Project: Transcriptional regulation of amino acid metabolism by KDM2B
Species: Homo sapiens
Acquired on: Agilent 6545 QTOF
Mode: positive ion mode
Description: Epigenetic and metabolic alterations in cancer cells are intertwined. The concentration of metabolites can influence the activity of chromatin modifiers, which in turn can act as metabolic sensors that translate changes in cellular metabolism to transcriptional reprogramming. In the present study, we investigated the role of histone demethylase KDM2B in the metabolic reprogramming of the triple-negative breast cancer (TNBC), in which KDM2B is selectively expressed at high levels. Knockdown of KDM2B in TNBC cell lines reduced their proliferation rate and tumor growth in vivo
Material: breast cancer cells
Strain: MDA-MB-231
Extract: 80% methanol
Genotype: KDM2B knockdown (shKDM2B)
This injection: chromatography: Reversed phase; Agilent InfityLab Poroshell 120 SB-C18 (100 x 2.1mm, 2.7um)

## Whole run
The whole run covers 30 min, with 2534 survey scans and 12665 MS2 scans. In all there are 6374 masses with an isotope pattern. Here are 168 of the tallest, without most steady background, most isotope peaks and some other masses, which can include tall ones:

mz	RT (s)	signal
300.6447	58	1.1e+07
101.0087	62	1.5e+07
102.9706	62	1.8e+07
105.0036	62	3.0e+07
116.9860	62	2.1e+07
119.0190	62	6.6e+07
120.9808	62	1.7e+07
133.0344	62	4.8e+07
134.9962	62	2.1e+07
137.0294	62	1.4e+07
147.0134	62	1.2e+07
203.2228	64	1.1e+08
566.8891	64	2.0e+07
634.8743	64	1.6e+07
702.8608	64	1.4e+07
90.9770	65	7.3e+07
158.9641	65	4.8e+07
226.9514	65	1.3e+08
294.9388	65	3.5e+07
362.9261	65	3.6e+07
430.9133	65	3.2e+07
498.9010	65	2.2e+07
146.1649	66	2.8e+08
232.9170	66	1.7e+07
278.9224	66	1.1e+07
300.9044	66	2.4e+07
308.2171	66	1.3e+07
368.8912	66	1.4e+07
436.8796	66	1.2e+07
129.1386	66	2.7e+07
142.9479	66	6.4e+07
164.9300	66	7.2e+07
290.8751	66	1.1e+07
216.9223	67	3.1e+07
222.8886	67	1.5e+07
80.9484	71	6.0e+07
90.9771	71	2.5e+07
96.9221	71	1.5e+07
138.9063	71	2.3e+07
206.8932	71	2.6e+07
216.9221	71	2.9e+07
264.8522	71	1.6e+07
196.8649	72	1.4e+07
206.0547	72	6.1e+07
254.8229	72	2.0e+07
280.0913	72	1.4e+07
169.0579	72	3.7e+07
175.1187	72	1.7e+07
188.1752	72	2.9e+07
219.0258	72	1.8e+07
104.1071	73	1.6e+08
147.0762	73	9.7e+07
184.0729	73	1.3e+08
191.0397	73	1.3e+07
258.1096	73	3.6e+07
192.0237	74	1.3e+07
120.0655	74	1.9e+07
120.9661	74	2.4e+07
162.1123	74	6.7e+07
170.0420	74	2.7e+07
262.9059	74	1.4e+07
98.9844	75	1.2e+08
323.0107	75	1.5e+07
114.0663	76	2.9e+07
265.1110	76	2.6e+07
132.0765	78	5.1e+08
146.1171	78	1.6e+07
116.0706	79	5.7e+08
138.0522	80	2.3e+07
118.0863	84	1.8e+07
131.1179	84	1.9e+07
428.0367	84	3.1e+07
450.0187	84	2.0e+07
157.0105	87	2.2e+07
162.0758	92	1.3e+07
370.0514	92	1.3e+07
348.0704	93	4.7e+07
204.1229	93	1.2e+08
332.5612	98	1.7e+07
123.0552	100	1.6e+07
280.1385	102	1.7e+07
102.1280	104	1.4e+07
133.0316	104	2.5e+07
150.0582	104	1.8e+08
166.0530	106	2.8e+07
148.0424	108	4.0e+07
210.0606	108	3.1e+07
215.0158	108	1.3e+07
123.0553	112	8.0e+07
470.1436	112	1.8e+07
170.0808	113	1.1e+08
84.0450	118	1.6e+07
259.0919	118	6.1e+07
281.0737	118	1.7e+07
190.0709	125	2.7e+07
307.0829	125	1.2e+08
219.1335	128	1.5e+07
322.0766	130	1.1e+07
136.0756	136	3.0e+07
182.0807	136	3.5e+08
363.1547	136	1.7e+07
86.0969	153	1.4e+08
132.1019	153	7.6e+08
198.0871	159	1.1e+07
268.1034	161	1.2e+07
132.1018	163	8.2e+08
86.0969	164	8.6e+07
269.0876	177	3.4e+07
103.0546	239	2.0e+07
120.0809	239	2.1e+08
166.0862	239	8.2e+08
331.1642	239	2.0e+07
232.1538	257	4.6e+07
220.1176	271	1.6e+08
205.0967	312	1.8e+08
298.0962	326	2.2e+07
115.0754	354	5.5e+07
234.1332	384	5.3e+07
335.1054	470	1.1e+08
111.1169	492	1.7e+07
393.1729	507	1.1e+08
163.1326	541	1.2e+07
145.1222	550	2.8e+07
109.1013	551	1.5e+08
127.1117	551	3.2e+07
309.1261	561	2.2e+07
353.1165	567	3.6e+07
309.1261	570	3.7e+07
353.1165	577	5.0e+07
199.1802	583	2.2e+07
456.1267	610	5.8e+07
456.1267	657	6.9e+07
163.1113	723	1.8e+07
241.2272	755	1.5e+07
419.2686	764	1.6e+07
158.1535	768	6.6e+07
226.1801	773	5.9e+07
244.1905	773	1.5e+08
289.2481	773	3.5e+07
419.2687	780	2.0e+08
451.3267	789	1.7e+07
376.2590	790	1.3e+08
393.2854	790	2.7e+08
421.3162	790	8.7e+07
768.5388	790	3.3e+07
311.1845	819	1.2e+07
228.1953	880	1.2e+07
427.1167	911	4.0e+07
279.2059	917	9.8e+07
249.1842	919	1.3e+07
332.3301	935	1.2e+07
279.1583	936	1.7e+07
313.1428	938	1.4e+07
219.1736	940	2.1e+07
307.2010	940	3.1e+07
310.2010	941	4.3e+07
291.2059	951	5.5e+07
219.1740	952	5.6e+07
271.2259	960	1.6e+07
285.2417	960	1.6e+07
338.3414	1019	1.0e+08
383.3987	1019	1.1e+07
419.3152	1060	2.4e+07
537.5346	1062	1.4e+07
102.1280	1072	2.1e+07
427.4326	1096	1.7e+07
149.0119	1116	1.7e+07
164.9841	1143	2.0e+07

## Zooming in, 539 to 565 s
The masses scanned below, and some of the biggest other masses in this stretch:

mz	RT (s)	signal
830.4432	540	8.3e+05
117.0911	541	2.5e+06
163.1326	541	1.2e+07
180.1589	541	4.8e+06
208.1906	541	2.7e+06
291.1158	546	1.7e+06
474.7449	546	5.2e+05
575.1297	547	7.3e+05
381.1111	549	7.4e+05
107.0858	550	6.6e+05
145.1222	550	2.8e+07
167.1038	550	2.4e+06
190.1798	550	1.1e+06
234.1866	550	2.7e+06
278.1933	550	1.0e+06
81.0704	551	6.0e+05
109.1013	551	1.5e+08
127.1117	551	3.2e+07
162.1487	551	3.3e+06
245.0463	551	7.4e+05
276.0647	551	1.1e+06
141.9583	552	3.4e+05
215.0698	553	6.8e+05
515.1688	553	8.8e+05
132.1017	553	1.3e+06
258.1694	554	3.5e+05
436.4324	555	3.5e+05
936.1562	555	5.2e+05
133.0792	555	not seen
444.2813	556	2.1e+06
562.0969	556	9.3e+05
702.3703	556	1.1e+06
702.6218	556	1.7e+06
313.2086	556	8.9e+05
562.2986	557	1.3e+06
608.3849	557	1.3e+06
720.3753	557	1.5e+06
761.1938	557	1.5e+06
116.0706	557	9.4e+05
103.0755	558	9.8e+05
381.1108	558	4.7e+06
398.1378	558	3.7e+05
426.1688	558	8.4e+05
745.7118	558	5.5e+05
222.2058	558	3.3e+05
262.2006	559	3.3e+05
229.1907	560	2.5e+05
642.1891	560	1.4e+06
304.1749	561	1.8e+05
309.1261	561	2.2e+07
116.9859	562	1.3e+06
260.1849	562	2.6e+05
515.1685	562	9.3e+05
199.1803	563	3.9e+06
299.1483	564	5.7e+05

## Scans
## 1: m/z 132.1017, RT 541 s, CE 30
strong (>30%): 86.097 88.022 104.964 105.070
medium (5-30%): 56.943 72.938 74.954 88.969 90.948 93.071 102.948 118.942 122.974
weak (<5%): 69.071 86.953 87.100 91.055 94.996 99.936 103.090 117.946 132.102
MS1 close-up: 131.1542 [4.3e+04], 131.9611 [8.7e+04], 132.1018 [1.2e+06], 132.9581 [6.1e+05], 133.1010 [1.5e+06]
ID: Composition C6H14NO2+; not identified further. Some main peaks are unassigned, so the spectrum may be mixed.

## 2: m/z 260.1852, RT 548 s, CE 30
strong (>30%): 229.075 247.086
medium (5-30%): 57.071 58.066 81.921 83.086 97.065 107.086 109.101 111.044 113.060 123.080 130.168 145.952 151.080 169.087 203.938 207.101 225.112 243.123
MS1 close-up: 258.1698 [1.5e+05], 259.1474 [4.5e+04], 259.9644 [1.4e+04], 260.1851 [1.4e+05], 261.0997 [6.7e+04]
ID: Ion formula probably C13H26NO4+. A better scan would help confirm this. Some main peaks are unassigned, so the spectrum may be mixed.

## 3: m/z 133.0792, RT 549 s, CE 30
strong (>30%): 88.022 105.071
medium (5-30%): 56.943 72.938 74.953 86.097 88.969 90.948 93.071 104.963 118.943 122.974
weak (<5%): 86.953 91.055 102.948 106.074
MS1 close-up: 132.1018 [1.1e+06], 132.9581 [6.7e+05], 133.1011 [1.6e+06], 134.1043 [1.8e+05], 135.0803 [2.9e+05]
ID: Ion formula probably C5H13N2S+. Some main peaks are unassigned, so the spectrum may be mixed.

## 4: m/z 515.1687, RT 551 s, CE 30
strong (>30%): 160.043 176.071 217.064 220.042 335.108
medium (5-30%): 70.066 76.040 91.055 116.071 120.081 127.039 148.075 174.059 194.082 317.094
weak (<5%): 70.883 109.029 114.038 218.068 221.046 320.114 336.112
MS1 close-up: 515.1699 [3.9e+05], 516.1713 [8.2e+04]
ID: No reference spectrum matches. No formula scored well. Losses from the precursor: C6H12O6 to 335.108. Low-mass fragments fit 127.039 C6H7O3+, 120.081 C8H10N+, 116.071 C5H10NO2+, 91.055 C7H7+, 76.040 C2H6NO2+, 70.066 C4H8N+.

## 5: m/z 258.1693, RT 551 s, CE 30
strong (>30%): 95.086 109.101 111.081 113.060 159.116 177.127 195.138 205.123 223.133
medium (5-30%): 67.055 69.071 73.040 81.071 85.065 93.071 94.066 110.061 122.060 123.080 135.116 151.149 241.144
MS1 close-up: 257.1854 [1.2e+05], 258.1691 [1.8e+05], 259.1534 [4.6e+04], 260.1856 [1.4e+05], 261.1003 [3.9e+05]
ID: Composition C13H24NO4+; not identified further.
Peak formulas, by exact mass:
  m/z 67.055 C5H7+
  m/z 69.071 C5H9+
  m/z 81.071 C6H9+
  m/z 85.065 C5H9O+
  m/z 93.071 C7H9+
  m/z 95.086 C7H11+
  m/z 109.101 C8H13+
  m/z 111.081 C7H11O+
  m/z 113.060 C6H9O2+
  m/z 123.080 C8H11O+
  m/z 151.149 C11H19+
  m/z 205.123 C13H17O2+ loss of 2 H2O + NH3
  m/z 223.133 C13H19O3+ loss of H2O + NH3
  m/z 241.144 C13H21O4+ loss of NH3

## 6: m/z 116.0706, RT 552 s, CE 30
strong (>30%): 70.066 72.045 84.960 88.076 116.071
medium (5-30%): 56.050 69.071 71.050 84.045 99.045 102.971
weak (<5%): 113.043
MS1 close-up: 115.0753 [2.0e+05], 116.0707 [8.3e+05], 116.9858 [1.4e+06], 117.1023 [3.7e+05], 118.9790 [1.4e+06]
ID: Ion C5H10NO2+, likely [M+H]+ of C5H9NO2; structure open.
Peak formulas, by exact mass:
  m/z 56.050 C3H6N+ loss of C2H4O2
  m/z 70.066 C4H8N+ loss of CH2O2
  m/z 71.050 C4H7O+ loss of CH3NO
  m/z 72.045 C3H6NO+ loss of C2H4O
  m/z 84.045 C4H6NO+ loss of CH4O
  m/z 88.076 C4H10NO+ loss of CO
  m/z 99.045 C5H7O2+ loss of NH3
  m/z 116.071 C5H10NO2+ precursor

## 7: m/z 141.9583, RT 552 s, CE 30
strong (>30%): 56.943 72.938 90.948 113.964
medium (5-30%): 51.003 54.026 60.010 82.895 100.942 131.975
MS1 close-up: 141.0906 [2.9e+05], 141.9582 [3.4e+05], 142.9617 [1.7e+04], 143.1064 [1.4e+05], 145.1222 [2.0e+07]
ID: Reads as inorganic or metal-containing ion.

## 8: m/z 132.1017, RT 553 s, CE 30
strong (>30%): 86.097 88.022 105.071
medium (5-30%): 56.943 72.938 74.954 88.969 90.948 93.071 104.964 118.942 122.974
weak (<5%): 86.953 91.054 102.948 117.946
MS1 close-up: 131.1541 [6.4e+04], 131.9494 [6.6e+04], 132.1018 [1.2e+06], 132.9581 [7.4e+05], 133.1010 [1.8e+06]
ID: Composition C6H14NO2+; not identified further. Some main peaks are unassigned, so the spectrum may be mixed.

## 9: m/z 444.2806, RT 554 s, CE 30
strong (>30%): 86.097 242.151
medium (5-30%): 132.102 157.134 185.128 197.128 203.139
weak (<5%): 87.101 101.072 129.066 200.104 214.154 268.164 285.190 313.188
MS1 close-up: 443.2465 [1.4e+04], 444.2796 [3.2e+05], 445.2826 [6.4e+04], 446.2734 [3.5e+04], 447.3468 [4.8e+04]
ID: Ion C20H38N5O6+, likely [M+H]+ of C20H37N5O6; structure open.
Peak formulas, by exact mass:
  m/z 86.097 C5H12N+
  m/z 129.066 C5H9N2O2+
  m/z 132.102 C6H14NO2+
  m/z 157.134 C8H17N2O+
  m/z 185.128 C9H17N2O2+
  m/z 203.139 C9H19N2O3+
  m/z 242.151 C11H20N3O3+

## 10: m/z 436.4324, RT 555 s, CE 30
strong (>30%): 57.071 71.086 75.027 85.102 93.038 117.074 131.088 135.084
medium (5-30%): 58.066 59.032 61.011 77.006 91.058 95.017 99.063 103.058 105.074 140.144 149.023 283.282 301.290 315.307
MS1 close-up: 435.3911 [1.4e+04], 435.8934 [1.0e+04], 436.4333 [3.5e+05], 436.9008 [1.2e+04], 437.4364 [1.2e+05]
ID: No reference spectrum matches. No formula scored well. Low-mass fragments fit 140.144 C9H18N+, 85.102 C6H13+.

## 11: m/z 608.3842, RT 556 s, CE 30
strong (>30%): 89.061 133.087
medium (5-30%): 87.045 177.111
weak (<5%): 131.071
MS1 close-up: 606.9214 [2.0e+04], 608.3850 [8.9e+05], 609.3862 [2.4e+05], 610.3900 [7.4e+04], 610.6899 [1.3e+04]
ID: [M+NH4]+ of C26H54O14. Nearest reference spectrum HO-PEG13-OH, OCCOCCOCCOCCOCCOCCOCCOCCOCCOCCOCCOCCOCCO; the fit is partial, so an isomer is as likely.
Peak formulas, by exact mass:
  m/z 87.045 C4H7O2+
  m/z 89.061 C4H9O2+
  m/z 133.087 C6H13O3+

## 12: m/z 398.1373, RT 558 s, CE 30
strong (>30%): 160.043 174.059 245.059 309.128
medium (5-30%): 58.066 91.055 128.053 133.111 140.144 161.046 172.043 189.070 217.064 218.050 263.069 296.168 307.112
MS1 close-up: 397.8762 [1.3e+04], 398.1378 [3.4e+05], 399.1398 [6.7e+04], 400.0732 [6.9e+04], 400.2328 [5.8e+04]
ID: Ion formula probably C17H24N3O6S+. This ion alone may not settle the call.
Peak formulas, by exact mass:
  m/z 58.066 C3H8N+
  m/z 91.055 C7H7+
  m/z 128.053 C6H10NS+
  m/z 140.144 C9H18N+
  m/z 160.043 C6H10NO2S+
  m/z 172.043 C7H10NO2S+
  m/z 174.059 C7H12NO2S+
  m/z 218.050 C8H12NO4S+
  m/z 263.069 C15H9N3O2+•
  m/z 307.112 C15H19N2O3S+ loss of C2H5NO3
  m/z 309.128 C15H21N2O3S+ loss of C2H3NO3

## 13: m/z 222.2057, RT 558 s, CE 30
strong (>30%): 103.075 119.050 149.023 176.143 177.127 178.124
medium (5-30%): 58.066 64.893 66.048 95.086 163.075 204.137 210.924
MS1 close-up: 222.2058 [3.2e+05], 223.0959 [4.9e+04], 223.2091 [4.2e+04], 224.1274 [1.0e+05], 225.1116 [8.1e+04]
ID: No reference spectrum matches. No formula scored well.

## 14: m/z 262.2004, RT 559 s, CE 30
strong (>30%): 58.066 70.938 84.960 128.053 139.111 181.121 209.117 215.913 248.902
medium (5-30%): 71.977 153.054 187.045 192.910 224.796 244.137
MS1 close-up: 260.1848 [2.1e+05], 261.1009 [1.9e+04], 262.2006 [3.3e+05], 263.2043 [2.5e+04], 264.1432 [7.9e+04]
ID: Ion formula probably C13H28NO4+. A better scan would help confirm this. Some main peaks are unassigned, so the spectrum may be mixed.

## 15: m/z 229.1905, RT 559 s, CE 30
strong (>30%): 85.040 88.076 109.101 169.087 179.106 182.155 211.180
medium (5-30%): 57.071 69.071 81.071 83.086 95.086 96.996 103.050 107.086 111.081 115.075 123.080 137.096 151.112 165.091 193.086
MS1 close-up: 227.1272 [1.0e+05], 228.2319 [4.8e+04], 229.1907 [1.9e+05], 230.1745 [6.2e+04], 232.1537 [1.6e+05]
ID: Ion C12H25N2O2+, likely [M+H]+ of C12H24N2O2; structure open.
Peak formulas, by exact mass:
  m/z 57.071 C4H9+
  m/z 69.071 C5H9+
  m/z 81.071 C6H9+
  m/z 83.086 C6H11+
  m/z 85.040 C3H5N2O+
  m/z 88.076 C4H10NO+
  m/z 95.086 C7H11+
  m/z 103.050 C3H7N2O2+
  m/z 107.086 C8H11+
  m/z 109.101 C8H13+
  m/z 111.081 C7H11O+
  m/z 115.075 C6H11O2+
  m/z 123.080 C8H11O+
  m/z 137.096 C9H13O+
  m/z 151.112 C10H15O+
  m/z 182.155 C11H20NO+ loss of CH5NO
  m/z 211.180 C12H23N2O+ loss of H2O

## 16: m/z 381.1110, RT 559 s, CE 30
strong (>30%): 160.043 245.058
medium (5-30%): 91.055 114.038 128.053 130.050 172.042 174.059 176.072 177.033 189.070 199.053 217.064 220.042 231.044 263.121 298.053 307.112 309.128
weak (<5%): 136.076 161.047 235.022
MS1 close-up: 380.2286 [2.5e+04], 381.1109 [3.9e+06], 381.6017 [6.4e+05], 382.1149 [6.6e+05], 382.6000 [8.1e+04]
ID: Ion C17H21N2O6S+, likely [M+H]+ of C17H20N2O6S; structure open.
Chance of each structure for C17H20N2O6S [M+H]+:
  0.43 CC1(C)SC(C(NC(=O)Cc2ccccc2)C(=O)O)N(C=O)C1C(=O)O
  0.57 none of these
Peak formulas, by exact mass:
  m/z 91.055 C7H7+
  m/z 114.038 C5H8NS+
  m/z 128.053 C6H10NS+
  m/z 130.050 C5H8NO3+
  m/z 136.076 C8H10NO+
  m/z 160.043 C6H10NO2S+
  m/z 172.042 C7H10NO2S+
  m/z 174.059 C7H12NO2S+
  m/z 176.072 C10H10NO2+
  m/z 177.033 C5H9N2O3S+
  m/z 263.121 C14H19N2OS+
  m/z 307.112 C15H19N2O3S+ loss of C2H2O3
  m/z 309.128 C15H21N2O3S+ loss of C2O3

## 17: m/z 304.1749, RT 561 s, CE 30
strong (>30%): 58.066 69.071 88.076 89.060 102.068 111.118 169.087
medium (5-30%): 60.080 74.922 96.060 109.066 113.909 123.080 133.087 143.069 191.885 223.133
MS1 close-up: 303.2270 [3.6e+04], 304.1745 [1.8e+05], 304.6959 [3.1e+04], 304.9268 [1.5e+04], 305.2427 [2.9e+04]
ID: Ion formula probably C14H26NO6+.
Peak formulas, by exact mass:
  m/z 58.066 C3H8N+
  m/z 69.071 C5H9+
  m/z 88.076 C4H10NO+
  m/z 89.060 C4H9O2+
  m/z 109.066 C7H9O+
  m/z 111.118 C8H15+
  m/z 123.080 C8H11O+
  m/z 133.087 C6H13O3+
  m/z 169.087 C9H13O3+
  m/z 223.133 C13H19O3+

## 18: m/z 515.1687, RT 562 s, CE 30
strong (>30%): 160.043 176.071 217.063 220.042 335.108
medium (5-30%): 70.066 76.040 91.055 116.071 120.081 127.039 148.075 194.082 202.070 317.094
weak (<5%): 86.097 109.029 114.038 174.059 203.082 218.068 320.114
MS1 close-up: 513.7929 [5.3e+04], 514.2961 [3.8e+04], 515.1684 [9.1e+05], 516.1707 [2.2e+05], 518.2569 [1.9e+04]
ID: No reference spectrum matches. No formula scored well. Losses from the precursor: C6H12O6 to 335.108. Low-mass fragments fit 127.039 C6H7O3+, 120.081 C8H10N+, 116.071 C5H10NO2+, 91.055 C7H7+, 76.040 C2H6NO2+.

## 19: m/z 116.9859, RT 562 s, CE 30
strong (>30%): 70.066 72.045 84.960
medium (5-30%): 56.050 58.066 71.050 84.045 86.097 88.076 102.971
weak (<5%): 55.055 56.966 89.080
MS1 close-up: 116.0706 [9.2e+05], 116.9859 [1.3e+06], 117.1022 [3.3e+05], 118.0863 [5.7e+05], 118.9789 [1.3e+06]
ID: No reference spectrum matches. No formula scored well. Losses from the precursor: CH4O to 84.960.

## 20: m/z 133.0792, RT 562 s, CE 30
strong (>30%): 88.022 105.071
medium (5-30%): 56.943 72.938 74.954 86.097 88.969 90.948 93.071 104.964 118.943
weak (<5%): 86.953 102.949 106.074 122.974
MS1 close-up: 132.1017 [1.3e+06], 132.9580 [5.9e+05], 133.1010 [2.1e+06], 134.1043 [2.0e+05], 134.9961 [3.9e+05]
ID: Ion formula probably C5H13N2S+. Some main peaks are unassigned, so the spectrum may be mixed.

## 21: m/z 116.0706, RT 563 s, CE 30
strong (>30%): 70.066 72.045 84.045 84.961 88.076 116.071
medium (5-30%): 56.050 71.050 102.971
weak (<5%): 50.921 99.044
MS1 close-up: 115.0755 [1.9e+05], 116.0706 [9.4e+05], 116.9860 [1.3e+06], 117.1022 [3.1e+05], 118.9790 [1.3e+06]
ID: Ion C5H10NO2+, likely [M+H]+ of C5H9NO2; structure open.
Peak formulas, by exact mass:
  m/z 56.050 C3H6N+ loss of C2H4O2
  m/z 70.066 C4H8N+ loss of CH2O2
  m/z 71.050 C4H7O+ loss of CH3NO
  m/z 72.045 C3H6NO+ loss of C2H4O
  m/z 84.045 C4H6NO+ loss of CH4O
  m/z 88.076 C4H10NO+ loss of CO
  m/z 99.044 C5H7O2+ loss of NH3
  m/z 116.071 C5H10NO2+ precursor

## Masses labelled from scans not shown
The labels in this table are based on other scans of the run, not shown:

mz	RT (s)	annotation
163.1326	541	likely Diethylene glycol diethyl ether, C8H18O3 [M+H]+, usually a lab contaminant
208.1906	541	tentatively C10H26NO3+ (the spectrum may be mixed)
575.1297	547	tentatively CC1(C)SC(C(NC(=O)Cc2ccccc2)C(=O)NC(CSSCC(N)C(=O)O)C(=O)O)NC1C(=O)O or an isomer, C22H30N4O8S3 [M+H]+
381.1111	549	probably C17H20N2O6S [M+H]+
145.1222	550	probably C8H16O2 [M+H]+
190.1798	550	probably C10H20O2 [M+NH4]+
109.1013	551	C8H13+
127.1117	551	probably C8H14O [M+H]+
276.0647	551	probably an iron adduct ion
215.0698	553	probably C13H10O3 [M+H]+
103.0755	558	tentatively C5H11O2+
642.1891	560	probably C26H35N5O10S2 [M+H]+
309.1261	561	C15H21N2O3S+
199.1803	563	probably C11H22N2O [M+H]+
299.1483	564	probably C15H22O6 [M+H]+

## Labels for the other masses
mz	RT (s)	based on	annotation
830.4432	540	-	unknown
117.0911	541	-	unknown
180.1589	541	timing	probably [M+NH4]+ of the molecule that gives 163.1326 (likely Diethylene glycol diethyl ether), usually a lab contaminant
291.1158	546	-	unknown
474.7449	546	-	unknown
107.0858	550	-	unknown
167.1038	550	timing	probably [M+Na]+ of the molecule that gives 145.1222 (C8H16O2)
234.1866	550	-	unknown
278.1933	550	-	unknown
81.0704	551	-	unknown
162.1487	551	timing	probably [M+NH4]+ of the molecule that gives 145.1222 (C8H16O2)
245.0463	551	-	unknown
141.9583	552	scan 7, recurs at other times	probably an inorganic or metal-containing ion (perhaps background, or a peak's tail)
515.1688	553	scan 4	unknown
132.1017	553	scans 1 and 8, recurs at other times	probably C6H14NO2+ (the spectrum may be mixed) (perhaps background, or a peak's tail)
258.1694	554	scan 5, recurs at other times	C13H24NO4+ (perhaps background, or a peak's tail)
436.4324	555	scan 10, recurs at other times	unknown (perhaps background, or a peak's tail)
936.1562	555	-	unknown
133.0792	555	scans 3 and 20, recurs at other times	tentatively C5H13N2S+ (the spectrum may be mixed) (not in the survey scan, so doubtful) (perhaps background, or a peak's tail)
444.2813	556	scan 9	probably C20H37N5O6 [M+H]+
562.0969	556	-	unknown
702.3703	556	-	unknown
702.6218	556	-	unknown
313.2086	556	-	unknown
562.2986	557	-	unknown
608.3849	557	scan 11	tentatively HO-PEG13-OH or an isomer, C26H54O14 [M+NH4]+, usually a lab contaminant
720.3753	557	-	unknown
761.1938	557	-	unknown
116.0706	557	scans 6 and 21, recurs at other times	probably C5H9NO2 [M+H]+ (perhaps background, or a peak's tail)
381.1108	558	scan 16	probably C17H20N2O6S [M+H]+
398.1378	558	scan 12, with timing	probably [M+NH4]+ of the molecule that gives 381.1108 (C17H20N2O6S)
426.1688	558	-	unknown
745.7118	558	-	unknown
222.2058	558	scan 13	unknown
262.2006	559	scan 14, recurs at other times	tentatively C13H28NO4+ (the spectrum may be mixed) (perhaps background, or a peak's tail)
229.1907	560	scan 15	probably C12H24N2O2 [M+H]+
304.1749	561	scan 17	tentatively C14H26NO6+
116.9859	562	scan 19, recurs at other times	unknown (perhaps background, or a peak's tail)
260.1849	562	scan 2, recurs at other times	tentatively C13H26NO4+ (the spectrum may be mixed) (perhaps background, or a peak's tail)
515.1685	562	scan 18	unknown

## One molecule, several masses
- At 541 s, 2 masses probably come from one molecule, likely Diethylene glycol diethyl ether (C8H18O3), usually a lab contaminant: 163.1326 [M+H]+ and 180.1589 [M+NH4]+.
- At 550 s, 3 masses probably come from one molecule, C8H16O2: 145.1222 [M+H]+, 167.1038 [M+Na]+ and 162.1487 [M+NH4]+.
- At 558 s, 2 masses probably come from one molecule, C17H20N2O6S: 381.1108 [M+H]+ and 398.1378 [M+NH4]+.